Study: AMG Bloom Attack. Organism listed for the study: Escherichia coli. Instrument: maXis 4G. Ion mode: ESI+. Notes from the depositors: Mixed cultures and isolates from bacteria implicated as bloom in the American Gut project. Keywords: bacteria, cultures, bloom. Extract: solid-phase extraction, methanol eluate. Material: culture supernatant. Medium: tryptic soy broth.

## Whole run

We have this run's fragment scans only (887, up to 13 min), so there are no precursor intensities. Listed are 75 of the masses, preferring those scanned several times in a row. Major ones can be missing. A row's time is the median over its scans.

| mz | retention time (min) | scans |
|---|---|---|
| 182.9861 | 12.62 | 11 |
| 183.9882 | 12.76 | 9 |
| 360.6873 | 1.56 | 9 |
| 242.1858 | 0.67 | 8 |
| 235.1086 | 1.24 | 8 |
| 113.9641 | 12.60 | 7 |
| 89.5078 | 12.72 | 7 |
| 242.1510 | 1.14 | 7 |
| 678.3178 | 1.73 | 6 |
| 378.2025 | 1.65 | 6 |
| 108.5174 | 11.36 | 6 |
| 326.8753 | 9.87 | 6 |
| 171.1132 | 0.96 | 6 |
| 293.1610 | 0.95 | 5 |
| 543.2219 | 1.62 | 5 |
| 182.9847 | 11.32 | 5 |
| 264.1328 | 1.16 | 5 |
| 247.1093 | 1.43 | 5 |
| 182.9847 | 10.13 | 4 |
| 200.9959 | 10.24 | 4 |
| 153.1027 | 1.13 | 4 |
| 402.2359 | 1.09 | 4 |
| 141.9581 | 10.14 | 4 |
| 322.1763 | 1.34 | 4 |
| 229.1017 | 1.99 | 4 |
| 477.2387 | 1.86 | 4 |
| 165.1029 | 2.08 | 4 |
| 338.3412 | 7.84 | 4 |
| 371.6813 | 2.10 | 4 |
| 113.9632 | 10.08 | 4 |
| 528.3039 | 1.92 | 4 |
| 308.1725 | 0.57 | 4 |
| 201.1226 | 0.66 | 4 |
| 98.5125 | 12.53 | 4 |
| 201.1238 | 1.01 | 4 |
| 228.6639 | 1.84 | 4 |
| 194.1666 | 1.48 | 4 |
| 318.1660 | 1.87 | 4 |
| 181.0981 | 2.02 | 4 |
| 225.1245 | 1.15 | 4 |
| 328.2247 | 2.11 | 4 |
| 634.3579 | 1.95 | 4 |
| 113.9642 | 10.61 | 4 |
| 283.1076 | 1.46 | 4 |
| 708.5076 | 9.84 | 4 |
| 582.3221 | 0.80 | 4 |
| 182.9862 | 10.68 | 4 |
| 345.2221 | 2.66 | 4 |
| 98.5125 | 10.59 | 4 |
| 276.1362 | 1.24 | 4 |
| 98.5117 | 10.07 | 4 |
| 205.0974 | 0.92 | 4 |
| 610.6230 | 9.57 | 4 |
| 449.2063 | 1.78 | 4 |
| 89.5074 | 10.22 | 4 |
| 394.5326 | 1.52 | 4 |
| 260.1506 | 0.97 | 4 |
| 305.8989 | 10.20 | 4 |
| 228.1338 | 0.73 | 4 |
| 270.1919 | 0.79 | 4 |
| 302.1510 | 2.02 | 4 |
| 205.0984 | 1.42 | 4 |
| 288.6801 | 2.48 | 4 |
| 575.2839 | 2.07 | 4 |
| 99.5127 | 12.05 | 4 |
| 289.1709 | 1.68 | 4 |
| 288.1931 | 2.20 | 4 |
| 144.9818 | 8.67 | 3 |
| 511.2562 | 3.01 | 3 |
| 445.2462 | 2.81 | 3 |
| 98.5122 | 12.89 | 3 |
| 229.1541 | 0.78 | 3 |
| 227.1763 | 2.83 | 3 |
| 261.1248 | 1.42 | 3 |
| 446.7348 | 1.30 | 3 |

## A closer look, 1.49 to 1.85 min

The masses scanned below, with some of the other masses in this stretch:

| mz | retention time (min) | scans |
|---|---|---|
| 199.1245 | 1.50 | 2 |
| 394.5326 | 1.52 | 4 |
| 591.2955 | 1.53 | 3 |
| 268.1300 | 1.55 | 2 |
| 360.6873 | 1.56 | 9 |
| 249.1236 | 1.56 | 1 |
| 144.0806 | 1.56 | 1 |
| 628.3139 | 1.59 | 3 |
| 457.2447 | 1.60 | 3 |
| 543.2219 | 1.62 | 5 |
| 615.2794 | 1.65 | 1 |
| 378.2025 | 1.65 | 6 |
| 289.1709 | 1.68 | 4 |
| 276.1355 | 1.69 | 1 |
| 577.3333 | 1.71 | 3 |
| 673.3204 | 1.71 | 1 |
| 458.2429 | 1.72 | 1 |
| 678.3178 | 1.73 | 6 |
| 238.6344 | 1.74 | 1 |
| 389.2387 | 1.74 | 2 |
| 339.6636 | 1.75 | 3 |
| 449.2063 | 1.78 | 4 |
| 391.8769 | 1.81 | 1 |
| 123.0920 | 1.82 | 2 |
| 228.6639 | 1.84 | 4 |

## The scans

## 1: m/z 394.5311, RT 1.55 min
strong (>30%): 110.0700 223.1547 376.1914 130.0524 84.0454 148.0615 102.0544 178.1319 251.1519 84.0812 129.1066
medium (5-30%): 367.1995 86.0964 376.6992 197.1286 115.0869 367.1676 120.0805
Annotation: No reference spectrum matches. No formula scored well. Fragments with one fitting formula: 115.0869 C5H11N2O+, 102.0544 C4H8NO2+, 86.0964 C5H12N+, 84.0812 C5H10N+, 84.0454 C4H6NO+. Commonly read as 86.0964 (leucine or isoleucine immonium), 84.0812 (lysine or pipecolate immonium), 84.0454 (glutamate or glutamine fragment), though other structures fit.

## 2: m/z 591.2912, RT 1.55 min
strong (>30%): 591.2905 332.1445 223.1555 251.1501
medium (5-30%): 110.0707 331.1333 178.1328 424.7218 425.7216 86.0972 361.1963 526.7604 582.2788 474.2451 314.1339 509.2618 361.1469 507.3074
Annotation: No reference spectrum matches. No formula scored well. Fragments with one fitting formula: 86.0972 C5H12N+. Commonly read as 86.0972 (leucine or isoleucine immonium), though other structures fit.

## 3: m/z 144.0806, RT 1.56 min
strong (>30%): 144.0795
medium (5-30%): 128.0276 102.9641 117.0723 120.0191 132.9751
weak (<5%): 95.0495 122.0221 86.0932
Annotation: Best ion formula, uncertain: C10H10N+. A better scan would help confirm this.

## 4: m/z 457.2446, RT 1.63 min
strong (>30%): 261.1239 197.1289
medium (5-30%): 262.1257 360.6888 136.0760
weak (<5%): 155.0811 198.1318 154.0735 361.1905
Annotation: Tentatively Mabetailiamide, CC(C)C1NC(=O)C2CCCN2C(=O)C(Cc2ccc(O)cc2)NC(=O)C2CCCN2C1=O or a related isomer (C24H32N4O5, [M+H]+). Likely class: Carboxylic acids and derivatives.
Peak formulas, by exact mass: m/z 261.1239 C14H17N2O3+; m/z 197.1289 C10H17N2O2+; m/z 155.0811 C7H11N2O2+; m/z 136.0760 C8H10NO+

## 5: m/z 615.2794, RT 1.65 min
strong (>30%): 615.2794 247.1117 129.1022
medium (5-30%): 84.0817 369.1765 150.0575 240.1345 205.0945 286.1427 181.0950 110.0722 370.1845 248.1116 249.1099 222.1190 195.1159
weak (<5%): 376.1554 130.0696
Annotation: C26H43N6O9S+; most likely C26H42N6O9S as [M+H]+. No structure assigned.
Peak formulas, by exact mass: m/z 615.2794 C26H43N6O9S+ (precursor); m/z 240.1345 C11H18N3O3+; m/z 222.1190 C6H16N5O4+; m/z 150.0575 C5H12NO2S+; m/z 130.0696 C6H12NS+; m/z 129.1022 C6H13N2O+; m/z 84.0817 C5H10N+

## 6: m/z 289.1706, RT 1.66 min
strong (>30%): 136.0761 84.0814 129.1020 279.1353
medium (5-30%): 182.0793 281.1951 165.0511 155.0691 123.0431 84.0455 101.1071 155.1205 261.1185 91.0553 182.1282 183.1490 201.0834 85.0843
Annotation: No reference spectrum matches. No formula scored well. Fragments with one fitting formula: 101.1071 C5H13N2+, 84.0814 C5H10N+, 84.0455 C4H6NO+. Commonly read as 84.0814 (lysine or pipecolate immonium), though other structures fit.

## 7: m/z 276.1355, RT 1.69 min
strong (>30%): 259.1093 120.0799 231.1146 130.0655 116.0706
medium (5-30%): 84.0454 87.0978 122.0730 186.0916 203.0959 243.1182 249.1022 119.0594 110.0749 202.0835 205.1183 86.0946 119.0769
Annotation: Best ion formula, uncertain: C14H18N3O3+. A better scan would help confirm this.
Peak formulas, by exact mass: m/z 259.1093 C14H15N2O3+ loss of NH3; m/z 231.1146 C13H15N2O2+ loss of CH3NO; m/z 186.0916 C12H12NO+ loss of C2H6N2O2; m/z 130.0655 C9H8N+; m/z 120.0799 C8H10N+; m/z 119.0594 C7H7N2+; m/z 116.0706 C5H10NO2+; m/z 86.0946 C5H12N+; m/z 84.0454 C4H6NO+
Ranked candidates for C14H17N3O3 [M+H]+: 0.24 Alanyl-tryptophan, CC(N)C(=O)NC(Cc1c[nH]c2ccccc12)C(=O)O; 0.76 other

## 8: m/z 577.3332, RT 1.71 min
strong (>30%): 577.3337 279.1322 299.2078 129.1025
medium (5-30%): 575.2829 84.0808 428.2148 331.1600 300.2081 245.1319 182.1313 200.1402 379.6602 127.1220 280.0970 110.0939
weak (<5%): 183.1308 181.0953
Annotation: C28H45N6O7+; most likely C28H44N6O7 as [M+H]+. No structure assigned.
Peak formulas, by exact mass: m/z 577.3337 C28H45N6O7+ (precursor); m/z 331.1600 C13H23N4O6+; m/z 299.2078 C14H27N4O3+; m/z 280.0970 C17H14NO3+; m/z 245.1319 C19H17+; m/z 129.1025 C6H13N2O+; m/z 127.1220 C7H15N2+; m/z 84.0808 C5H10N+

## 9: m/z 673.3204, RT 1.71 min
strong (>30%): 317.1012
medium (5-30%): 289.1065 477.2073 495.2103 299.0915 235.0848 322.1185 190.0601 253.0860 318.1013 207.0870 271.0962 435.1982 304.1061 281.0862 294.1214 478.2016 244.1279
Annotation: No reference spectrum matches. No formula scored well.

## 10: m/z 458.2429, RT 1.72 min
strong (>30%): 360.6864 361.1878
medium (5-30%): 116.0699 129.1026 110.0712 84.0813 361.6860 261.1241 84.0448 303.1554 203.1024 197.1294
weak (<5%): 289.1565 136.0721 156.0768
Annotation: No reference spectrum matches. No formula scored well. Fragments with one fitting formula: 116.0699 C5H10NO2+, 84.0813 C5H10N+, 84.0448 C4H6NO+.

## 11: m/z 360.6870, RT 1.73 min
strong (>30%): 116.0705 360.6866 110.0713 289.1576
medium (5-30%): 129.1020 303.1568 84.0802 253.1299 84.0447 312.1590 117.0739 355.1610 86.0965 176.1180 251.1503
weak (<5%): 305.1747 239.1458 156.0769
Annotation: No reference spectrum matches. No formula scored well. Fragments with one fitting formula: 116.0705 C5H10NO2+, 86.0965 C5H12N+, 84.0802 C5H10N+, 84.0447 C4H6NO+.

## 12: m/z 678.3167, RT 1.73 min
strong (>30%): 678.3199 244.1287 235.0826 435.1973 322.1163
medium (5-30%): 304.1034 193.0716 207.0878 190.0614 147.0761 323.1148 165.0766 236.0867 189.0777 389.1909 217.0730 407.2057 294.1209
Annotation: Best ion formula, uncertain: C29H44N9O10+.
Peak formulas, by exact mass: m/z 678.3199 C29H44N9O10+ (precursor); m/z 190.0614 C9H8N3O2+; m/z 189.0777 C9H9N4O+; m/z 147.0761 C5H11N2O3+

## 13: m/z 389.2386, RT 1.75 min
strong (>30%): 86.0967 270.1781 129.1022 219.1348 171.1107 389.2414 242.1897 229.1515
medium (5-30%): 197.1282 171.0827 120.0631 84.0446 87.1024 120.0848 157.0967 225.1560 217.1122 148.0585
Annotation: C17H33N4O6+; most likely C17H32N4O6 as [M+H]+. No structure assigned. Likely class: Polypeptides. A better scan would help confirm this.
Peak formulas, by exact mass: m/z 389.2414 C17H33N4O6+ (precursor); m/z 270.1781 C13H24N3O3+; m/z 225.1560 C7H21N4O4+; m/z 219.1348 C9H19N2O4+; m/z 197.1282 C10H17N2O2+; m/z 171.1107 C8H15N2O2+; m/z 157.0967 C7H13N2O2+; m/z 129.1022 C6H13N2O+; m/z 86.0967 C5H12N+; m/z 84.0446 C4H6NO+

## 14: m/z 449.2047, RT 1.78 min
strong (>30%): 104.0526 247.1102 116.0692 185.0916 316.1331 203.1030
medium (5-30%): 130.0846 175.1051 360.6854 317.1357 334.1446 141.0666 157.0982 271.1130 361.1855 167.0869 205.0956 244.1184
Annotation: Likely CSCCC(NC(=O)C(NC(=O)C(N)C(C)O)C(C)O)C(=O)N1CCCC1C(=O)O or a close isomer (C18H32N4O7S, [M+H]+). Likely class: Carboxylic acids and derivatives.
Peak formulas, by exact mass: m/z 361.1855 C18H25N4O4+; m/z 316.1331 C13H22N3O4S+; m/z 247.1102 C10H19N2O3S+; m/z 244.1184 C11H18NO5+; m/z 205.0956 C11H13N2O2+; m/z 203.1030 C8H15N2O4+; m/z 185.0916 C8H13N2O3+; m/z 157.0982 C7H13N2O2+; m/z 141.0666 C6H9N2O2+; m/z 116.0692 C5H10NO2+; m/z 104.0526 C4H10NS+

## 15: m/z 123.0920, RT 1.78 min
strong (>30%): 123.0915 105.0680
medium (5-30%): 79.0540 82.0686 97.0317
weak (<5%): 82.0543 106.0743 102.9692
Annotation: C7H11N2+; most likely C7H10N2 as [M+H]+. No structure assigned.

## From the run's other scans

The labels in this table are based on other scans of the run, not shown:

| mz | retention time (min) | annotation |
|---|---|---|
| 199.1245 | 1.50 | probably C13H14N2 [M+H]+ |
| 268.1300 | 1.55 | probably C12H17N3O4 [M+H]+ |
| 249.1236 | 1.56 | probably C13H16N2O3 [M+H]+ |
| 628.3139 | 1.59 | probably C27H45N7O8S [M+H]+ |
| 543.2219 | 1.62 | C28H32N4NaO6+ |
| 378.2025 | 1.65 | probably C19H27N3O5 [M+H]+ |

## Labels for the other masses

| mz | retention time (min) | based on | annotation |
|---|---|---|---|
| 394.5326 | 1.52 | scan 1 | unknown |
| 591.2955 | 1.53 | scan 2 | unknown |
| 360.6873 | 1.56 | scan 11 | unknown |
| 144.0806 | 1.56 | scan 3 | tentatively C10H10N+ |
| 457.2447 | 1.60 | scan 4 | tentatively Mabetailiamide or an isomer, C24H32N4O5 [M+H]+ |
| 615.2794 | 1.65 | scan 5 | probably C26H42N6O9S [M+H]+ |
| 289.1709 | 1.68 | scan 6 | unknown |
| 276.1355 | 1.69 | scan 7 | tentatively C14H18N3O3+ |
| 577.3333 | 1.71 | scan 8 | probably C28H44N6O7 [M+H]+ |
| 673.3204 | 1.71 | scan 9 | unknown |
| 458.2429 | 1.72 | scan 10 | unknown |
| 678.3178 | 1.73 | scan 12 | tentatively C29H44N9O10+ |
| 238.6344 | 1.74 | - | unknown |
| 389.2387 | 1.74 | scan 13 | probably C17H32N4O6 [M+H]+ |
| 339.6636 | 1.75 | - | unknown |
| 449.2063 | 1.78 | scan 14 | likely CSCCC(NC(=O)C(NC(=O)C(N)C(C)O)C(C)O)C(=O)N1CCCC1C(=O)O or an isomer, C18H32N4O7S [M+H]+ |
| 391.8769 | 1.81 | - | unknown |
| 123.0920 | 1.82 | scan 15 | probably C7H10N2 [M+H]+ |
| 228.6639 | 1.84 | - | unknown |